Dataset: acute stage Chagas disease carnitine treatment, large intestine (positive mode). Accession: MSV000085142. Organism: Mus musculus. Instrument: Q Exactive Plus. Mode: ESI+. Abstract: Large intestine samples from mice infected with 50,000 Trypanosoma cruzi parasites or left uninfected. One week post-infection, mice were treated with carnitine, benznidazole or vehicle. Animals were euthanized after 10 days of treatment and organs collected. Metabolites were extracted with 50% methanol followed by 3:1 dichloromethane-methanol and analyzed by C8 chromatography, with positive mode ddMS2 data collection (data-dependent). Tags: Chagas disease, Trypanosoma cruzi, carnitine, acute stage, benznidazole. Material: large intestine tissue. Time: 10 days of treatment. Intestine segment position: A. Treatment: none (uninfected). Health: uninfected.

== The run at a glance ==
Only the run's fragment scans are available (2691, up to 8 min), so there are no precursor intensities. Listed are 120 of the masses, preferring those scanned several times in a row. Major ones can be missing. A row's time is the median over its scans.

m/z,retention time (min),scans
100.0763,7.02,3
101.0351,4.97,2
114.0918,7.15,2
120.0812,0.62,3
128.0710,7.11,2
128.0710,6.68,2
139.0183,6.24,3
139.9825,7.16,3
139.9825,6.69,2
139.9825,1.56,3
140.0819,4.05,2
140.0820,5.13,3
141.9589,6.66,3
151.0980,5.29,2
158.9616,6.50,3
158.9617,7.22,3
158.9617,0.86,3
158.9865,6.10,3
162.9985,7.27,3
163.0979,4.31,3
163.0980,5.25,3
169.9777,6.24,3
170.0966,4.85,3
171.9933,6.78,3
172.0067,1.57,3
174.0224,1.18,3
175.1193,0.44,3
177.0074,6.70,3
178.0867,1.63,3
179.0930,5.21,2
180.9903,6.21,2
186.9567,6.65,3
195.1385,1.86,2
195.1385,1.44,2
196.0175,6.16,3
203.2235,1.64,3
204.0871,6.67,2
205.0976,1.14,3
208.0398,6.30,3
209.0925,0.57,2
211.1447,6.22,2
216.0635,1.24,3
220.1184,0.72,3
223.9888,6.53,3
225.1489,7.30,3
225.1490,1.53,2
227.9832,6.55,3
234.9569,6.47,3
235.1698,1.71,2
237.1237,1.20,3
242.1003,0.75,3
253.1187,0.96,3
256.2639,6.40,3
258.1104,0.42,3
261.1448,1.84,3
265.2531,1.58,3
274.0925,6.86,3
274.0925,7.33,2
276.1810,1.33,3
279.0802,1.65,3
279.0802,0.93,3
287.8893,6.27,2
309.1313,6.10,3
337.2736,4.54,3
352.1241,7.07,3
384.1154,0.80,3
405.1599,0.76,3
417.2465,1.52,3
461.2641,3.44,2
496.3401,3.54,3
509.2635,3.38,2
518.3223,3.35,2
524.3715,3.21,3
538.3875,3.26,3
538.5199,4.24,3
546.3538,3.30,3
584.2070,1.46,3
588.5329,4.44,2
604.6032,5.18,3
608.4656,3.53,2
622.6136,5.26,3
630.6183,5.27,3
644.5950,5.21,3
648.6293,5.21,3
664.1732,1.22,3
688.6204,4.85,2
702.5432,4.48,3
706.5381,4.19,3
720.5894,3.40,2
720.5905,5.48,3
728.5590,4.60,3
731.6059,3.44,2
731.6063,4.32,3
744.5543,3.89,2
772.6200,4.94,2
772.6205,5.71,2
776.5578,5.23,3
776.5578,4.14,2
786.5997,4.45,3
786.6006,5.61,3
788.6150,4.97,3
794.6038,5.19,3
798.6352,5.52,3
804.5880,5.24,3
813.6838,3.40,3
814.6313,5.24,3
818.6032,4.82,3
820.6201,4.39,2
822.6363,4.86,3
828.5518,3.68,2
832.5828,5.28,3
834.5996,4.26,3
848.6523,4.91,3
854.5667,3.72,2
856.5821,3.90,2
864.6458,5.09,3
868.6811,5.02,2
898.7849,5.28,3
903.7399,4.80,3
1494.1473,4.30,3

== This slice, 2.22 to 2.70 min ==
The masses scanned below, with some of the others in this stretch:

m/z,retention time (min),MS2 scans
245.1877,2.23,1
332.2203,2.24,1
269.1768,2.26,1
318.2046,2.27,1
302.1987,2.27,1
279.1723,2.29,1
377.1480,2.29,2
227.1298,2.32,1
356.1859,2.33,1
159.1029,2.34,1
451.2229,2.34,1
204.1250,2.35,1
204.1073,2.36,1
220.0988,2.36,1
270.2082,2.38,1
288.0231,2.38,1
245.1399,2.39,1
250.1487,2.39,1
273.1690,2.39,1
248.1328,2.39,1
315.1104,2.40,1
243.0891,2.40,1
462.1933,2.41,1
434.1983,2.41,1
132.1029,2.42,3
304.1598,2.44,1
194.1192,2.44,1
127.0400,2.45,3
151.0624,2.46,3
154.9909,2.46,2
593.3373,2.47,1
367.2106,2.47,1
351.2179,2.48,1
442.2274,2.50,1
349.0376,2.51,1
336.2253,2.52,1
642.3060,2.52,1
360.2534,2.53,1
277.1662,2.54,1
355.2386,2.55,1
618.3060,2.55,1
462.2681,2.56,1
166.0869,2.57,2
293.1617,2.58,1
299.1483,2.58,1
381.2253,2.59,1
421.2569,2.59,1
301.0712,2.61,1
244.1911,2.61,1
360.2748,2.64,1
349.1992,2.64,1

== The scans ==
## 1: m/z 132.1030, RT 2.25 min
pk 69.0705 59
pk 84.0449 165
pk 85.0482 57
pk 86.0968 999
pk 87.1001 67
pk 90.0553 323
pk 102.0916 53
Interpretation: [M+H]+ of C6H13NO2; a weak lead is Leucine, CC(C)CC(N)C(=O)O or something close to it. Class: Carboxylic acids and derivatives.

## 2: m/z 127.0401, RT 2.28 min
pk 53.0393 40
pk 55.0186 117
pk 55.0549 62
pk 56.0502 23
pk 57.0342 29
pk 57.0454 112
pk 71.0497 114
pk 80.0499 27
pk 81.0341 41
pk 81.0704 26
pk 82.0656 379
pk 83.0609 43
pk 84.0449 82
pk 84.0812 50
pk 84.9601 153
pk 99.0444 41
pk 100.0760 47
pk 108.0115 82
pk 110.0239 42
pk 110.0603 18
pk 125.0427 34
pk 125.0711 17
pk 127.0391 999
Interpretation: Losses from the precursor: CO to 99.0444, CH2O2 to 81.0341, C2H2O3 to 53.0393. By mass alone: 99.0444 C5H7O2+, 71.0497 C4H7O+, 57.0454 C2H5N2+, 55.0549 C4H7+, 55.0186 C3H3O+.

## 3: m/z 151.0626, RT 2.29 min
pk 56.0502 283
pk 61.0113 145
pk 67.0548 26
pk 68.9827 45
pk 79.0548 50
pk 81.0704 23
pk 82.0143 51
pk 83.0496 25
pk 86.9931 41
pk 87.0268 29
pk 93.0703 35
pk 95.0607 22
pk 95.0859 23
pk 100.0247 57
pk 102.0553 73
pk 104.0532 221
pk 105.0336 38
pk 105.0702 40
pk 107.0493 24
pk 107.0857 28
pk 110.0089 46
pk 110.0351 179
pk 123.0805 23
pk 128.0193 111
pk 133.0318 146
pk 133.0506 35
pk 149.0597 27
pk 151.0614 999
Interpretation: Assigned product ions: 110.0351 C4H4N3O+, 56.0502 C3H6N+. Ion formula C6H7N4O+; adduct and structure open.

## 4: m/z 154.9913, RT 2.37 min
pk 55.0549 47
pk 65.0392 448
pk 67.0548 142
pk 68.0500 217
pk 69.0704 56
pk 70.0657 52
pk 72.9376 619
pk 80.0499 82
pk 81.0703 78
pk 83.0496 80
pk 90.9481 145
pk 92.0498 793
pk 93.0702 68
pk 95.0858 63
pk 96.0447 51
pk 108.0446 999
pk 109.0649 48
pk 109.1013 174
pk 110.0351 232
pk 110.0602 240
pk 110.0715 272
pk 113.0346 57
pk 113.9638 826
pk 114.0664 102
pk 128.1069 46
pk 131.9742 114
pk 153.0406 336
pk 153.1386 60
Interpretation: Likely iron adduct ion: FeC4H7N2O+. This scan alone may not settle the call.

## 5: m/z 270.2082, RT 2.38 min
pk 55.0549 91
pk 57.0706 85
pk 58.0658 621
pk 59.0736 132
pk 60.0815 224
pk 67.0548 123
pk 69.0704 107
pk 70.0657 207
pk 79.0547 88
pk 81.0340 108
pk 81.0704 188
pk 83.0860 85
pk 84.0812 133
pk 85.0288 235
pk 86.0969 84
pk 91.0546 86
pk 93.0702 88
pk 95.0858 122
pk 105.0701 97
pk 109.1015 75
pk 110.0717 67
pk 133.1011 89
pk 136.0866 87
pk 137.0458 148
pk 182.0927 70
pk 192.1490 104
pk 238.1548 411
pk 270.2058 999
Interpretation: Ion formula probably C15H28NO3+.

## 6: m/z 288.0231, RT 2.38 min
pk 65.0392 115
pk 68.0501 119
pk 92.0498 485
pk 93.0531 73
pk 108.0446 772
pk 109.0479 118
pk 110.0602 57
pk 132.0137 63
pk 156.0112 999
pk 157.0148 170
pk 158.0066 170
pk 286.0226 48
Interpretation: By mass alone: 68.0501 C4H6N+, 65.0392 C5H5+.

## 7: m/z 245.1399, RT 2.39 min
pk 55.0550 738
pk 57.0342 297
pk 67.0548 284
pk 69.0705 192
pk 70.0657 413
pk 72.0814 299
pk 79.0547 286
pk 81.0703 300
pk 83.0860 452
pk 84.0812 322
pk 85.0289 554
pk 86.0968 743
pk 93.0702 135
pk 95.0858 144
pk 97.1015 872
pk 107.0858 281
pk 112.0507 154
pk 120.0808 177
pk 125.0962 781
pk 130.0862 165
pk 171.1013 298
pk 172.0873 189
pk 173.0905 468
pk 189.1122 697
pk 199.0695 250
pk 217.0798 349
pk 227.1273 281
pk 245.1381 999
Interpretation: Ranked ion formulas (unconfirmed): C13H17N4O+, score 0.39. Losses from the precursor: C6H10O5 to 83.0860. By mass alone: 97.1015 C7H13+, 86.0968 C5H12N+, 85.0289 C4H5O2+, 83.0860 C6H11+, 55.0550 C4H7+.

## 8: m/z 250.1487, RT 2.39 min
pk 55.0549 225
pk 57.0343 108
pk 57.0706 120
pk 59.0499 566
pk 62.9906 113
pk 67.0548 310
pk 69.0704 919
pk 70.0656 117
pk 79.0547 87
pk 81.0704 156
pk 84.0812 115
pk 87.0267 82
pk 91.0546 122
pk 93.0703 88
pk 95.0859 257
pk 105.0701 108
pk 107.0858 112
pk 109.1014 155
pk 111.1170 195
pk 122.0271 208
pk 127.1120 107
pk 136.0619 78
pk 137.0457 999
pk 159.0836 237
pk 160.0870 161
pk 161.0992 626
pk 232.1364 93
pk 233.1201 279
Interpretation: Ion formula probably C11H24NO3S+. This ion alone may not settle the call.

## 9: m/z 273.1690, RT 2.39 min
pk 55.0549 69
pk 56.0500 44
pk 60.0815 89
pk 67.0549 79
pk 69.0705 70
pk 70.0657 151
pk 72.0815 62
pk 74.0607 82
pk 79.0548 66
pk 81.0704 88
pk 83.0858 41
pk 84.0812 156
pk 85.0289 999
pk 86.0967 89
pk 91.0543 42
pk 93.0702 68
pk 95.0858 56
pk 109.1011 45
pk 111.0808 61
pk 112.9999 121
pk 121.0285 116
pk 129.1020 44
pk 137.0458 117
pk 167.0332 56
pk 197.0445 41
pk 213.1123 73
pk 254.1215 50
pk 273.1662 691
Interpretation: By mass alone: 86.0967 C5H12N+, 85.0289 C4H5O2+, 84.0812 C5H10N+, 70.0657 C4H8N+, 60.0815 C3H10N+.

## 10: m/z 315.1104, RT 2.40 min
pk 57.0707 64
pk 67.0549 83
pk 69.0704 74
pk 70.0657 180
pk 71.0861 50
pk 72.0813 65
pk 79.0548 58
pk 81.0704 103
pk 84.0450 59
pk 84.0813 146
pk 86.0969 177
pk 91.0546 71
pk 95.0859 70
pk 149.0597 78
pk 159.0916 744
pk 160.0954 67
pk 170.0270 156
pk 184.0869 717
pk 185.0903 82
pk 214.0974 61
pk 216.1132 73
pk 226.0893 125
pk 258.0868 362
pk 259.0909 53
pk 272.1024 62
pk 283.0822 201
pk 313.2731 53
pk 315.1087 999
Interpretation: By mass alone: 159.0916 C10H11N2+, 86.0969 C5H12N+, 84.0813 C5H10N+, 81.0704 C6H9+, 70.0657 C4H8N+.

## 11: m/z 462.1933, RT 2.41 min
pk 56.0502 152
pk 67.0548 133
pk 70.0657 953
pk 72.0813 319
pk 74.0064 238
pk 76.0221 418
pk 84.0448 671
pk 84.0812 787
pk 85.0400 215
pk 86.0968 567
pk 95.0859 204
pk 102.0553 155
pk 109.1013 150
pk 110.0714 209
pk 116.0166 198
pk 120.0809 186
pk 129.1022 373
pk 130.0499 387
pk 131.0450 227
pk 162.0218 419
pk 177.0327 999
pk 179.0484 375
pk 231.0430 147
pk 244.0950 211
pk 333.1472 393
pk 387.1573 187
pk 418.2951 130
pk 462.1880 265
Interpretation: Ion formula probably C19H32N3O8S+. This scan alone may not settle the call.

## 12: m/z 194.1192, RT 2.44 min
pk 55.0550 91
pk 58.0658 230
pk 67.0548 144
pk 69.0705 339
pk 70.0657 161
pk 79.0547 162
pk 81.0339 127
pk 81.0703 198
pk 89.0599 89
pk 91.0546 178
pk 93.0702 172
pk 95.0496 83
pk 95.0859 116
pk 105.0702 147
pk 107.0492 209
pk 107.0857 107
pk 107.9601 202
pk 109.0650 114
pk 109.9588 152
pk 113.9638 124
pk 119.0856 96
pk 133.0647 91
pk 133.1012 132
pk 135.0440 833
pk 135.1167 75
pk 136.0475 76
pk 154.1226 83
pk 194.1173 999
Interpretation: By mass alone: 93.0702 C7H9+, 91.0546 C7H7+, 81.0703 C6H9+, 69.0705 C5H9+, 58.0658 C3H8N+.

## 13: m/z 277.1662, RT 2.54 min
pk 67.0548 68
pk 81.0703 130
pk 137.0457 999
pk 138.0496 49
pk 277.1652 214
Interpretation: [M+H]+ of C14H20N4O2; a weak lead is Coumaroyl agmatine, NC(N)=NCCCCNC(=O)C=Cc1ccc(O)cc1 or something close to it. The call may need more than this one scan.
Candidates for C14H20N4O2 [M+H]+, with the chance of each: Coumaroyl agmatine, NC(N)=NCCCCNC(=O)C=Cc1ccc(O)cc1 (0.30) | none of these (0.70)

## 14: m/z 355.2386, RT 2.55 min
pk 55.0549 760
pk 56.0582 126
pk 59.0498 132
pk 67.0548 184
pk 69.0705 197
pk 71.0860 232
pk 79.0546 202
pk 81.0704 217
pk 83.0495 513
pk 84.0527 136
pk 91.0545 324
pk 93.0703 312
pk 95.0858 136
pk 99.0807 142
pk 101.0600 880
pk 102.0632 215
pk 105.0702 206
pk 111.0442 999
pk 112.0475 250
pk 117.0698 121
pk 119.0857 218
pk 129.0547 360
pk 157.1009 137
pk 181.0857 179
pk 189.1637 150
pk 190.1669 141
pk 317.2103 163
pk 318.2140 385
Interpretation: Ranked ion formulas (unconfirmed): C22H31N2O2+, score 0.26. By mass alone: 101.0600 C5H9O2+, 93.0703 C7H9+, 91.0545 C7H7+, 83.0495 C5H7O+, 55.0549 C4H7+.

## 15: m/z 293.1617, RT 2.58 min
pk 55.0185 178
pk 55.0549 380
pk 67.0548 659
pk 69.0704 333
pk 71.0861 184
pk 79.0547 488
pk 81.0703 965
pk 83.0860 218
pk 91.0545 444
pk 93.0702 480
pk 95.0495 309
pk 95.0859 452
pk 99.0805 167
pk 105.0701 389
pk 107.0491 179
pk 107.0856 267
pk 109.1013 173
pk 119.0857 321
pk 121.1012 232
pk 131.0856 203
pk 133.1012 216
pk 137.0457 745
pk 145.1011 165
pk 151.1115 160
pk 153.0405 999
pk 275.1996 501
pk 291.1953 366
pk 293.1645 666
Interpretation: Ranked ion formulas (unconfirmed): C14H21N4O3+, score 0.16. By mass alone: 95.0859 C7H11+, 93.0702 C7H9+, 81.0703 C6H9+, 79.0547 C6H7+, 67.0548 C5H7+.

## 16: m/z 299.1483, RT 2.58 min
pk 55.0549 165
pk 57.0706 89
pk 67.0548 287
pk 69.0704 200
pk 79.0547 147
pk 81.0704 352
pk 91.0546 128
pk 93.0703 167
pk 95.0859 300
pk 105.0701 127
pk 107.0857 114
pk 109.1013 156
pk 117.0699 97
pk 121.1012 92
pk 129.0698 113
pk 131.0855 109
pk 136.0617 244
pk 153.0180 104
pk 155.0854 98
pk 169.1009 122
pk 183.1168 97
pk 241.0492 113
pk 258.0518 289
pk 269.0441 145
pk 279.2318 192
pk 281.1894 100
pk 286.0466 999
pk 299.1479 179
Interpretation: Appears at about the same time as scan 13, and together they fit one molecule, C14H20N4O2, as [M+H]+ there and [M+Na]+ here. Going by this scan only: By mass alone: 95.0859 C7H11+, 93.0703 C7H9+, 81.0704 C6H9+, 69.0704 C5H9+, 67.0548 C5H7+.

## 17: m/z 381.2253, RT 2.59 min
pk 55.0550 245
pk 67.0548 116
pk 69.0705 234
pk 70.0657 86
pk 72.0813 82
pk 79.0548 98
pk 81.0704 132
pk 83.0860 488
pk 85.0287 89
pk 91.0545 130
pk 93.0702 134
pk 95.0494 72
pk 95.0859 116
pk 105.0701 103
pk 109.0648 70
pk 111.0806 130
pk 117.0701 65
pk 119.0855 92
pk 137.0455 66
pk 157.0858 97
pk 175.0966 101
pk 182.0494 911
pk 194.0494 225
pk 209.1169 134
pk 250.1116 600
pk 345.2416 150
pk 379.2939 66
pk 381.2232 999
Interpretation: By mass alone: 93.0702 C7H9+, 83.0860 C6H11+, 81.0704 C6H9+, 69.0705 C5H9+, 55.0550 C4H7+.

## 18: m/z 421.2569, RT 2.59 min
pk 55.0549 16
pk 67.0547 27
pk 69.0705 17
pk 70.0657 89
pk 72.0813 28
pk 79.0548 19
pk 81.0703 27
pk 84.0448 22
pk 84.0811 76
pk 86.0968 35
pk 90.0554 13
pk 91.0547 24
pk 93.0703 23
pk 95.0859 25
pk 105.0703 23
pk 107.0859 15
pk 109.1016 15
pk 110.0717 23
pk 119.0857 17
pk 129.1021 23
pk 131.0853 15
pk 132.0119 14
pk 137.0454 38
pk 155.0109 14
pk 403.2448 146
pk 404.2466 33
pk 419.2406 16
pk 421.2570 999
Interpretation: Ranked ion formulas (unconfirmed): C19H37N2O8+, score 0.09. By mass alone: 86.0968 C5H12N+, 84.0811 C5H10N+, 72.0813 C4H10N+, 70.0657 C4H8N+, 67.0547 C5H7+.

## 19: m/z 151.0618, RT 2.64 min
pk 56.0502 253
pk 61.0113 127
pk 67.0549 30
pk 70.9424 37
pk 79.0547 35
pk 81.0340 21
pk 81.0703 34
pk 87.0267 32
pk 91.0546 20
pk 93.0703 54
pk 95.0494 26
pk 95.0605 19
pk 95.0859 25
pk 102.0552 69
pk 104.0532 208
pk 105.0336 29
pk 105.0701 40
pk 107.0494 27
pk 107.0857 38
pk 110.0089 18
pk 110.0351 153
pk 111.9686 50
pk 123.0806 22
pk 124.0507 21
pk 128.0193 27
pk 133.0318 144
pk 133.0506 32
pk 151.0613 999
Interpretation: Fragment formulas: 133.0506 C6H5N4+, 110.0351 C4H4N3O+, 56.0502 C3H6N+. Ion formula C6H7N4O+; adduct and structure open.

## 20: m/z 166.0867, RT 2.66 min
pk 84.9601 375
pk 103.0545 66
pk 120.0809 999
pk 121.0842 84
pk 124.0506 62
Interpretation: Assigned product ions: 120.0809 C8H10N+, 103.0545 C8H7+. [M+H]+ of C9H11NO2; best candidate, uncertain: Phenylalanine, NC(Cc1ccccc1)C(=O)O.
Candidates for C9H11NO2 [M+H]+, with the chance of each: Phenylalanine, NC(Cc1ccccc1)C(=O)O (0.56) | none of these (0.44)

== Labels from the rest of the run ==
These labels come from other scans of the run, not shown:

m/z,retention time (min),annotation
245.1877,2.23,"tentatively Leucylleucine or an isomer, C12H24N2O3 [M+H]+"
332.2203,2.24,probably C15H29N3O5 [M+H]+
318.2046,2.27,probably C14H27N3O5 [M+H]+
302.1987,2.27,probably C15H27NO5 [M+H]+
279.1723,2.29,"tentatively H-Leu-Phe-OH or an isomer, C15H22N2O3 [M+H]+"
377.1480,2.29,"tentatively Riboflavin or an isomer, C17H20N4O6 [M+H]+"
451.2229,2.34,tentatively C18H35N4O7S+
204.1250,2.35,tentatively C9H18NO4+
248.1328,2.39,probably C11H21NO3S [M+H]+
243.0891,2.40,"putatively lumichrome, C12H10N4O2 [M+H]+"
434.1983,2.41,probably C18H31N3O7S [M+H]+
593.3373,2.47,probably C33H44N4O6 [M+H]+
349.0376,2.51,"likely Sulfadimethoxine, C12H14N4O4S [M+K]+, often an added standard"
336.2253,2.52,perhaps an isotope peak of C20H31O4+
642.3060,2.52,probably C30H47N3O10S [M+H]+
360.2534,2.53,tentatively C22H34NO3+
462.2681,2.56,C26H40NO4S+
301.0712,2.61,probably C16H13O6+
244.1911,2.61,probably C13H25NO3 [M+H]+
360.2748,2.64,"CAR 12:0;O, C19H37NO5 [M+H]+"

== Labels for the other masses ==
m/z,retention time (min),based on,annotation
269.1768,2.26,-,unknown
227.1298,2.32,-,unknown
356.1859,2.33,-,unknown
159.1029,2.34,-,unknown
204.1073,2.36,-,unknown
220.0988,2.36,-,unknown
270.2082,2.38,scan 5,tentatively C15H28NO3+
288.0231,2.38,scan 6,unknown
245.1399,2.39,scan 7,unknown
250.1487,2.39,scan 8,tentatively C11H24NO3S+
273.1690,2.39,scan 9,unknown
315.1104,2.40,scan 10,unknown
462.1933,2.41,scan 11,tentatively C19H32N3O8S+
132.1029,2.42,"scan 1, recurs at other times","tentatively Leucine or an isomer, C6H13NO2 [M+H]+ (perhaps background, or a peak's tail)"
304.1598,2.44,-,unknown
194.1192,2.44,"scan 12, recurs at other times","unknown (perhaps background, or a peak's tail)"
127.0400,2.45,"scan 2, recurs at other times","unknown (perhaps background, or a peak's tail)"
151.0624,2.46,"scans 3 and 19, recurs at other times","probably C6H7N4O+ (perhaps background, or a peak's tail)"
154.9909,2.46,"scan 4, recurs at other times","probably an iron adduct ion (perhaps background, or a peak's tail)"
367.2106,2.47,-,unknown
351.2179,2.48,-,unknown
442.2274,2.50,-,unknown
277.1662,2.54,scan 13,"tentatively Coumaroyl agmatine or an isomer, C14H20N4O2 [M+H]+"
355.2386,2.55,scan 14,unknown
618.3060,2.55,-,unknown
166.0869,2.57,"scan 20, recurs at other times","tentatively Phenylalanine, C9H11NO2 [M+H]+ (perhaps background, or a peak's tail)"
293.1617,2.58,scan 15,unknown
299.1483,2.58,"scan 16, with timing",probably [M+Na]+ of the molecule that gives 277.1662 (tentatively Coumaroyl agmatine or an isomer)
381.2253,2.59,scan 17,unknown
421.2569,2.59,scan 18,unknown
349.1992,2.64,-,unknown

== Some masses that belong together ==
- At 2.54 min, 2 masses probably come from one molecule, tentatively Coumaroyl agmatine or an isomer (C14H20N4O2): 277.1662 [M+H]+ and 299.1483 [M+Na]+.